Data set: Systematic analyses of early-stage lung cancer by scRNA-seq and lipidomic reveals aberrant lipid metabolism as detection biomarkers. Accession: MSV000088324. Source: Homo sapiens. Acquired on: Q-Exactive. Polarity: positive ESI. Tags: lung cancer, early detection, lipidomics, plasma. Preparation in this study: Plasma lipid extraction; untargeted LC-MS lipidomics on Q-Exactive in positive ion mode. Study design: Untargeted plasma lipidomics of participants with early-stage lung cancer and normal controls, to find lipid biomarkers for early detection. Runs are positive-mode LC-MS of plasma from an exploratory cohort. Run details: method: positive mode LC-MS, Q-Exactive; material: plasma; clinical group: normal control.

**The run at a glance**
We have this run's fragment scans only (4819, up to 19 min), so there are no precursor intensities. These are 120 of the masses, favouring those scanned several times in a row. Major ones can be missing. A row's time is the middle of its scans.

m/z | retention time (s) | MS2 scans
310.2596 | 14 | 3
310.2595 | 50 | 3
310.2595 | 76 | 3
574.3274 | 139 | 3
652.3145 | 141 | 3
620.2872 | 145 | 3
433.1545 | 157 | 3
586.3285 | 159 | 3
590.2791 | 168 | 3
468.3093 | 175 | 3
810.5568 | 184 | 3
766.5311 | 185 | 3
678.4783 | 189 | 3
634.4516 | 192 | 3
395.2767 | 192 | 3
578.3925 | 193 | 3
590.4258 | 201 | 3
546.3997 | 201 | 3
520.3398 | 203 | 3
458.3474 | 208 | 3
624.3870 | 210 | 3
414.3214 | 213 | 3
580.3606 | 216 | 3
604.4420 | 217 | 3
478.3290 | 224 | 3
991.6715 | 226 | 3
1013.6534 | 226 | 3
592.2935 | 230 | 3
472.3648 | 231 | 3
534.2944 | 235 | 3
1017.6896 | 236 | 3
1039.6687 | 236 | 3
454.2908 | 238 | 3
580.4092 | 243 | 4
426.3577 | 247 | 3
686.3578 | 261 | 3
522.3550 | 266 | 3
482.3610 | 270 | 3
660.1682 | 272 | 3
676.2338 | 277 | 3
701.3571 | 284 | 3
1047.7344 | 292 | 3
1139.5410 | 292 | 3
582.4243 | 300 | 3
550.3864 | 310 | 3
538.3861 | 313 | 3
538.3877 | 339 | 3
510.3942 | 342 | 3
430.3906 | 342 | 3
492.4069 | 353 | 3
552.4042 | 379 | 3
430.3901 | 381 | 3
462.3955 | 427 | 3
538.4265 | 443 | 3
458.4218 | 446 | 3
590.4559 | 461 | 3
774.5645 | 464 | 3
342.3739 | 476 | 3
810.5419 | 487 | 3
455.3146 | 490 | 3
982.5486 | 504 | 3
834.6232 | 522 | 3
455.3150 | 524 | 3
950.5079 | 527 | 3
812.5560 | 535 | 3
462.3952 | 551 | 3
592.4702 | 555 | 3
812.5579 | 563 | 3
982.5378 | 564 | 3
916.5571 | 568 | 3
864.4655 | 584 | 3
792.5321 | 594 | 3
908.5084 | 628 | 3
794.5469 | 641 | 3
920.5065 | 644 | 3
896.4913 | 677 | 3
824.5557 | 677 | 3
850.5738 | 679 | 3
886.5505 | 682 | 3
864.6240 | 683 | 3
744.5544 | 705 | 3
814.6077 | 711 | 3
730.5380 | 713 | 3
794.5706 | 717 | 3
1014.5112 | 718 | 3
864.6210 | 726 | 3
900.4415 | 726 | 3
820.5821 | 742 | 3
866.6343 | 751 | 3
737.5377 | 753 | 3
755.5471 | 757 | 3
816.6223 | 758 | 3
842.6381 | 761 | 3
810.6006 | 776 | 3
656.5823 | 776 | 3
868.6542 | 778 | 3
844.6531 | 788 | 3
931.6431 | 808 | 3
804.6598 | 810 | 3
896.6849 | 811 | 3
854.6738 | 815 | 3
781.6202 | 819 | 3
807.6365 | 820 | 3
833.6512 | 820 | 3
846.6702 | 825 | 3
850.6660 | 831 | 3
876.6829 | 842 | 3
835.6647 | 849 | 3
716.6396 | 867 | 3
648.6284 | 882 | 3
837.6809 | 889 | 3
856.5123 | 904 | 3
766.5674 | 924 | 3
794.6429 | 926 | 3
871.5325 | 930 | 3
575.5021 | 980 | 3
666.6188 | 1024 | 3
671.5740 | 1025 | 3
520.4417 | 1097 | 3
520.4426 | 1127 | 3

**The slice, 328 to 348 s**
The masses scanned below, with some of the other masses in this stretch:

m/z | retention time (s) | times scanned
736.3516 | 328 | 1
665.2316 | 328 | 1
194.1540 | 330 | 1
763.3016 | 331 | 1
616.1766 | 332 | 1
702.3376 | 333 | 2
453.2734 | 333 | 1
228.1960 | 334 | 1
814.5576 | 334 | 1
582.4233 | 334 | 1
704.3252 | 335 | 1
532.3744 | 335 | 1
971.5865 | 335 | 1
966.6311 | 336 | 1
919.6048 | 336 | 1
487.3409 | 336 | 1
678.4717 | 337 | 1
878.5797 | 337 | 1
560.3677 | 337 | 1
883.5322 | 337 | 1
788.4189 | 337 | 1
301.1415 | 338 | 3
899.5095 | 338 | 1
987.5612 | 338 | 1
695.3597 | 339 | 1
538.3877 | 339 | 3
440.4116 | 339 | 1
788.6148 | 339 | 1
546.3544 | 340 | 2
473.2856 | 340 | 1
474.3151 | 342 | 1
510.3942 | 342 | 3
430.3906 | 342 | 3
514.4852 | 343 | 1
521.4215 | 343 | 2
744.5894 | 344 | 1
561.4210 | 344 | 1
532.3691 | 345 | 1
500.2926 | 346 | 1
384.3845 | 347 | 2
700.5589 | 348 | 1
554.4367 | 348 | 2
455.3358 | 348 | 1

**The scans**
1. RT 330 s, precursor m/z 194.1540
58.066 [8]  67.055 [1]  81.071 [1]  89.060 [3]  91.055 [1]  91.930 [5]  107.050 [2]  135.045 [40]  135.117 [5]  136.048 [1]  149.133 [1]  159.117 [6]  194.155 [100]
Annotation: C12H20NO+; most likely C12H19NO as [M+H]+. No structure assigned.

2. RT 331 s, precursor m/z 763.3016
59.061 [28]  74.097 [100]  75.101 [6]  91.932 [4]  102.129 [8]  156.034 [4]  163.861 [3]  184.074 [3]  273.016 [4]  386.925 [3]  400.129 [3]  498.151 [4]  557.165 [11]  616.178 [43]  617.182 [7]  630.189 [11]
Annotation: By mass alone: 102.129 C6H16N+, 74.097 C4H12N+, 59.061 C2H7N2+.

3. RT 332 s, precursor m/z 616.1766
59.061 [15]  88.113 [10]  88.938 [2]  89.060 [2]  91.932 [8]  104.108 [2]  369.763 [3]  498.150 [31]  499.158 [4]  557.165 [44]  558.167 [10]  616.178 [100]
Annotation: By mass alone: 104.108 C5H14NO+, 88.113 C5H14N+, 59.061 C2H7N2+.

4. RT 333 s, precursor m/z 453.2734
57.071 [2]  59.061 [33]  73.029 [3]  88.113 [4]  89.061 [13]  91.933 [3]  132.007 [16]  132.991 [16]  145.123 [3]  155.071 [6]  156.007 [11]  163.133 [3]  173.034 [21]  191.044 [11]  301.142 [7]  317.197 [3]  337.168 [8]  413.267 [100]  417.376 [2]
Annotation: By mass alone: 89.061 C4H9O2+, 59.061 C2H7N2+.

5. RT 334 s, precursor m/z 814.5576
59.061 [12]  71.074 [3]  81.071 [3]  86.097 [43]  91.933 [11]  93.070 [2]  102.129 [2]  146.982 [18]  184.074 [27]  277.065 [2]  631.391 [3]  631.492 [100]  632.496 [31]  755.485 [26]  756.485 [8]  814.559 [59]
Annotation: Likely the lipid PC 34:1;O2 (C42H82NO10P, [M+Na]+). (p = 0.79).
Assigned peaks:
- 814.559 precursor
- 756.485 C38H72NNaO10P+ loss of C4H10
- 755.485 C39H73NaO10P+ loss of C3H9N
- 146.982 C2H5NaO4P+
- 86.097 C5H12N+

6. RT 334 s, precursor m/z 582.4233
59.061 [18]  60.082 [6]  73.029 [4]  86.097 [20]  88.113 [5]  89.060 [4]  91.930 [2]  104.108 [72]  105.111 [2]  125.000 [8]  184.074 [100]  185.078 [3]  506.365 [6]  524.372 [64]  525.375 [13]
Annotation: By mass alone: 104.108 C5H14NO+, 88.113 C5H14N+, 86.097 C5H12N+, 60.082 C3H10N+, 59.061 C2H7N2+.

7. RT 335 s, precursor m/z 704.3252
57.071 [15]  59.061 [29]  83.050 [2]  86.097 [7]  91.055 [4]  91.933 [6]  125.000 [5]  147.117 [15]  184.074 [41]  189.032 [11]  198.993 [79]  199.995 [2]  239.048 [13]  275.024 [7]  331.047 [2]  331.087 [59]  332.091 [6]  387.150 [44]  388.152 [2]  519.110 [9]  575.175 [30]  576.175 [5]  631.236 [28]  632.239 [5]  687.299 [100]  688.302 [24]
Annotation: Ranked ion formulas (unconfirmed): C32H54N3O10S2+ 0.08. Precursor loses NH3 to 687.299. By mass alone: 86.097 C5H12N+, 59.061 C2H7N2+, 57.071 C4H9+.

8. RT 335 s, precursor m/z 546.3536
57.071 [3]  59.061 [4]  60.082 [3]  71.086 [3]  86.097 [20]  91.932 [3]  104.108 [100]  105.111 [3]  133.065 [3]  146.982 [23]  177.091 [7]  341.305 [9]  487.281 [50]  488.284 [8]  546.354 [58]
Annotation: C26H54NNaO7P+; most likely C26H54NO7P as [M+Na]+. No structure assigned. (p = 0.98). Class: Glycerophospholipids.
Assigned peaks:
- 546.354 precursor
- 487.281 C23H45NaO7P+ loss of C3H9N
- 341.305 C21H41O3+
- 177.091 C11H13O2+
- 146.982 C2H5NaO4P+
- 104.108 C5H14NO+
- 86.097 C5H12N+

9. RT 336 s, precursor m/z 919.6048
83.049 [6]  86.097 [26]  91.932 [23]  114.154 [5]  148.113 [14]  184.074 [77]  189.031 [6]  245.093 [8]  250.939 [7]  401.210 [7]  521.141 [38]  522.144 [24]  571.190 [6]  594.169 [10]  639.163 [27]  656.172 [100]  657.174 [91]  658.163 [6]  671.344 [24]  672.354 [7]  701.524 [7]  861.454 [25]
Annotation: By mass alone: 148.113 C10H14N+, 86.097 C5H12N+.

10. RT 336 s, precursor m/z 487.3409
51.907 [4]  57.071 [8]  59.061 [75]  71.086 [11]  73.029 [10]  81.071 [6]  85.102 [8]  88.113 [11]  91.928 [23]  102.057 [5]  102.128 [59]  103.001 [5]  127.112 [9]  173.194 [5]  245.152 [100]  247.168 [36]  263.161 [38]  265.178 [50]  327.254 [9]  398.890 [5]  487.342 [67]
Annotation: By mass alone: 102.128 C6H16N+, 88.113 C5H14N+, 85.102 C6H13+, 81.071 C6H9+, 73.029 C3H5O2+, 71.086 C5H11+, 59.061 C2H7N2+, 57.071 C4H9+.

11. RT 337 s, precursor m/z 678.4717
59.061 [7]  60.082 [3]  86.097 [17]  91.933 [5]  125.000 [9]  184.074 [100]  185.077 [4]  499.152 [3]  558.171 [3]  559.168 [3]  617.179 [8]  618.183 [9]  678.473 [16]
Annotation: C35H69NO9P+; most likely C35H68NO9P as [M+H]+. No structure assigned. (p = 0.80). Class: Glycerophospholipids.
Assigned peaks:
- 678.473 precursor
- 125.000 C2H6O4P+
- 86.097 C5H12N+

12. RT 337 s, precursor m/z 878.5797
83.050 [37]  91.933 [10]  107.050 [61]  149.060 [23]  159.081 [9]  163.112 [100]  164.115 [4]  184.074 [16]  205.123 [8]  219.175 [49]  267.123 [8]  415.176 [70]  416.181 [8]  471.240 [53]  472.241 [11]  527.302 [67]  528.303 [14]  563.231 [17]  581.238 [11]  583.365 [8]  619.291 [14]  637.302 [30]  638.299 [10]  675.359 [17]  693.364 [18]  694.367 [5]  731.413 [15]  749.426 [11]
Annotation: C52H80NO10+; most likely C52H76O10 as [M+NH4]+. No structure assigned. (p = 0.76).
Assigned peaks:
- 749.426 C44H61O10+
- 693.364 C40H53O10+
- 638.299 C35H44NO10+
- 637.302 C36H45O10+
- 583.365 C35H51O7+
- 581.238 C32H37O10+
- 527.302 C31H43O7+
- 471.240 C27H35O7+
- 415.176 C23H27O7+
- 267.123 C14H19O5+
- 219.175 C15H23O+
- 205.123 C13H17O2+
- 163.112 C11H15O+
- 159.081 C11H11O+
- 149.060 C9H9O2+
- 107.050 C7H7O+
- 83.050 C5H7O+

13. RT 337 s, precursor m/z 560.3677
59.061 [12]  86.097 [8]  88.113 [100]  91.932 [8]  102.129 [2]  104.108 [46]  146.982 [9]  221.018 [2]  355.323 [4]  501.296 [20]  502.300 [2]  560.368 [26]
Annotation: A weak lead: LPC 19:0, C27H56NO7P, [M+Na]+. (p = 0.59).
Assigned peaks:
- 560.368 precursor
- 501.296 C24H47NaO7P+ loss of C3H9N
- 146.982 C2H5NaO4P+
- 104.108 C5H14NO+
- 88.113 C5H14N+
- 86.097 C5H12N+

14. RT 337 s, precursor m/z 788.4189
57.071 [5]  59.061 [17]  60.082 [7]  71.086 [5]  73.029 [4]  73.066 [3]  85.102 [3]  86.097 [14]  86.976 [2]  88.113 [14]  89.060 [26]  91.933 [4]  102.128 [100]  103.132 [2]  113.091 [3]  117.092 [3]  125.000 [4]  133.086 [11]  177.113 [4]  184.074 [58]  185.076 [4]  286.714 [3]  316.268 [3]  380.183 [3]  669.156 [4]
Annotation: By mass alone: 102.128 C6H16N+, 89.060 C4H9O2+, 88.113 C5H14N+, 86.097 C5H12N+, 71.086 C5H11+, 60.082 C3H10N+, 59.061 C2H7N2+.

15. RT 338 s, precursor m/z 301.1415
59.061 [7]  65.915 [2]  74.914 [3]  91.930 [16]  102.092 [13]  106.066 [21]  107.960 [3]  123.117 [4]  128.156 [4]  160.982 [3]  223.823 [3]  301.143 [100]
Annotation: By mass alone: 123.117 C9H15+, 106.066 C7H8N+, 59.061 C2H7N2+.

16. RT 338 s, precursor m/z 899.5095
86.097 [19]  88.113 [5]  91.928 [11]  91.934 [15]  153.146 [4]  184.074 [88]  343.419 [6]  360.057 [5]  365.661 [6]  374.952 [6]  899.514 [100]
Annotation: Elutes with scan 12, and the two masses fit one molecule, C52H76O10, as [M+NH4]+ there and [M+K]+ here. Without that clue: By mass alone: 88.113 C5H14N+, 86.097 C5H12N+.

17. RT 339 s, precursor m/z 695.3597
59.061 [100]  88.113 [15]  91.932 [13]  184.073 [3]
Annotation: By mass alone: 88.113 C5H14N+, 59.061 C2H7N2+.

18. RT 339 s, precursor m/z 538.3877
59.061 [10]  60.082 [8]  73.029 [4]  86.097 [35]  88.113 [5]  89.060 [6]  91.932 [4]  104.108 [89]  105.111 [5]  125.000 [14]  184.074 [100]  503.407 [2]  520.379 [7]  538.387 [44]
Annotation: Comes out with scan 13, and the two masses fit one molecule, C27H56NO7P, as [M+Na]+ there and [M+H]+ here. [M+H]+ of LPC 19:0, C27H56NO7P (rule-based lipid annotation). The spectrum gives chain length, not branching or attachment site.
Assigned peaks:
- 538.387 precursor
- 520.379 C27H55NO6P+ loss of H2O
- 125.000 C2H6O4P+
- 104.108 C5H14NO+
- 88.113 C5H14N+
- 86.097 C5H12N+
- 60.082 C3H10N+

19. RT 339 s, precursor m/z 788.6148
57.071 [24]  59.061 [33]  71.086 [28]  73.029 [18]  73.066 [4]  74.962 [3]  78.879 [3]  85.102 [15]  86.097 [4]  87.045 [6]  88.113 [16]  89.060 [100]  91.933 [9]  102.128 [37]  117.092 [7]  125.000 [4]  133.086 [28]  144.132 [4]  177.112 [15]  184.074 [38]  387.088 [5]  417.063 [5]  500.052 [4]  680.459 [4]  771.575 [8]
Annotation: By mass alone: 102.128 C6H16N+, 89.060 C4H9O2+, 88.113 C5H14N+, 87.045 C4H7O2+, 85.102 C6H13+, 73.029 C3H5O2+, 71.086 C5H11+, 59.061 C2H7N2+, 57.071 C4H9+.

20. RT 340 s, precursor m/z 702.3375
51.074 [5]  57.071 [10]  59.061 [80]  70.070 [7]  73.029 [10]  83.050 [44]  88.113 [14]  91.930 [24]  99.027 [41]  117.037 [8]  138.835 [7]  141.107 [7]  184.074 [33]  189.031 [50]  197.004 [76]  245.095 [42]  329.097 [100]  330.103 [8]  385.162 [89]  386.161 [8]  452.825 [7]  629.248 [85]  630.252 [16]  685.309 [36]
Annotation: By mass alone: 88.113 C5H14N+, 73.029 C3H5O2+, 59.061 C2H7N2+, 57.071 C4H9+.

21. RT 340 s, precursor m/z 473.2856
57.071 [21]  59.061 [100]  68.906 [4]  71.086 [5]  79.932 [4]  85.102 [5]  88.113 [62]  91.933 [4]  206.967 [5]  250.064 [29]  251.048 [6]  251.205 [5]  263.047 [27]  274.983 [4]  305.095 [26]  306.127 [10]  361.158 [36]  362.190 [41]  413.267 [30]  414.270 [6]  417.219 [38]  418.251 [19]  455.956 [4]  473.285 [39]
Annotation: Precursor loses C2H4O2 to 413.267. By mass alone: 88.113 C5H14N+, 59.061 C2H7N2+, 57.071 C4H9+.

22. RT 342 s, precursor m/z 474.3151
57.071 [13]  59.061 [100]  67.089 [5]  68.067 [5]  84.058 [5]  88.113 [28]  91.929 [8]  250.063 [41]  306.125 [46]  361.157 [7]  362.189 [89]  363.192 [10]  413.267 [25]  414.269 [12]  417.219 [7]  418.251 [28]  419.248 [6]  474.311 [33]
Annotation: Tentative composition C28H45NO3P+. A better scan would help confirm this. (p = 0.67).
Structure candidates for C28H44NO3P [M+H]+, most likely first:
- CC(C)(C)c1ccc(OP(N)(=O)Oc2ccc(C(C)(C)C)cc2C(C)(C)C)c(C(C)(C)C)c1 (in silico): 0.11
- none of these: 0.89
Assigned peaks:
- 474.311 precursor
- 418.251 C24H37NO3P+ loss of C4H8
- 362.189 C20H29NO3P+
- 306.125 C16H21NO3P+
- 250.063 C12H13NO3P+
- 88.113 C5H14N+
- 57.071 C4H9+

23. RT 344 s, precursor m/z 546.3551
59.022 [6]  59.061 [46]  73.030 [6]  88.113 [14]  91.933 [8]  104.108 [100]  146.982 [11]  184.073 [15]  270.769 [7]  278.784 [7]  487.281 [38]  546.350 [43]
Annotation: Likely the lipid LPC 18:0 (C26H54NO7P, [M+Na]+). (p = 0.85).
Assigned peaks:
- 546.350 precursor
- 487.281 C23H45NaO7P+ loss of C3H9N
- 146.982 C2H5NaO4P+
- 104.108 C5H14NO+
- 88.113 C5H14N+
- 73.030 C3H5O2+

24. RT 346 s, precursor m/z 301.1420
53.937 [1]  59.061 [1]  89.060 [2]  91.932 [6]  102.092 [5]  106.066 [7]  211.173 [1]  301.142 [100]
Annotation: By mass alone: 106.066 C7H8N+, 89.060 C4H9O2+, 59.061 C2H7N2+.

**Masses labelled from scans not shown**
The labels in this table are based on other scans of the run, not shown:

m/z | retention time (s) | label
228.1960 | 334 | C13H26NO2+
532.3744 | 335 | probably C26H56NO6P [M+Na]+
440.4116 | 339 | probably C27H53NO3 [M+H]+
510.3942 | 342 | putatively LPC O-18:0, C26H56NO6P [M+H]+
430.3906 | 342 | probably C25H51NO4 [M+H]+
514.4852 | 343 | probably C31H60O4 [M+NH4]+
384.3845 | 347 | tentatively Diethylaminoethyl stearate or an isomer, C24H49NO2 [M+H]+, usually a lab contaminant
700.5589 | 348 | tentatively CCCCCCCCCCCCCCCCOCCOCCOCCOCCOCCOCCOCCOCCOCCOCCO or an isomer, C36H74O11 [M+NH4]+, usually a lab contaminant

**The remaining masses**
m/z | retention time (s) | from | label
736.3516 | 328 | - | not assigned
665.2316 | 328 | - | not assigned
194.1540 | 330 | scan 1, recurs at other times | probably C12H19NO [M+H]+ (perhaps background, or a peak's tail)
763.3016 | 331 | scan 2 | not assigned
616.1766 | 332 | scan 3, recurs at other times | not assigned (perhaps background, or a peak's tail)
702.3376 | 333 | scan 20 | not assigned
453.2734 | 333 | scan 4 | not assigned
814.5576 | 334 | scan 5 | likely PC 34:1;O2, C42H82NO10P [M+Na]+
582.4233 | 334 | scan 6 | not assigned
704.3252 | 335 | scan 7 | not assigned
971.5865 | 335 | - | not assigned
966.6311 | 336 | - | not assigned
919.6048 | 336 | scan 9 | not assigned
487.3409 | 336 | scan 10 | not assigned
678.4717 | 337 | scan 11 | probably C35H68NO9P [M+H]+
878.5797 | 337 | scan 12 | probably C52H76O10 [M+NH4]+
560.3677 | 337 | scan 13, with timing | probably [M+Na]+ of the molecule that gives 538.3877 (LPC 19:0)
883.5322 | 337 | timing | probably [M+Na]+ of the molecule that gives 878.5797 (C52H76O10)
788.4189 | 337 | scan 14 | not assigned
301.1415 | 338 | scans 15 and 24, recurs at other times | not assigned (perhaps background, or a peak's tail)
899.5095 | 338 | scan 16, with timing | probably [M+K]+ of the molecule that gives 878.5797 (C52H76O10)
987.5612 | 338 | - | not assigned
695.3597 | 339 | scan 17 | not assigned
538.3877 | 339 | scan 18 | LPC 19:0, C27H56NO7P [M+H]+
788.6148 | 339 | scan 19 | not assigned
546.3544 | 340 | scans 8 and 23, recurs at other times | likely LPC 18:0, C26H54NO7P [M+Na]+ (perhaps background, or a peak's tail)
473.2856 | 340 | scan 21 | not assigned
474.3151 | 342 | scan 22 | tentatively C28H45NO3P+
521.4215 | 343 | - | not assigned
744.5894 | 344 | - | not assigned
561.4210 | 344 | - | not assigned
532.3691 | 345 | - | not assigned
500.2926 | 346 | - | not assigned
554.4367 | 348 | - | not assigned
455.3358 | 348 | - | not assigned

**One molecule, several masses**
- At 337 s, 3 masses probably come from one molecule, C52H76O10: 878.5797 [M+NH4]+, 883.5322 [M+Na]+ and 899.5095 [M+K]+.
- At 339 s, 2 masses probably come from one molecule, LPC 19:0 (C27H56NO7P): 538.3877 [M+H]+ and 560.3677 [M+Na]+.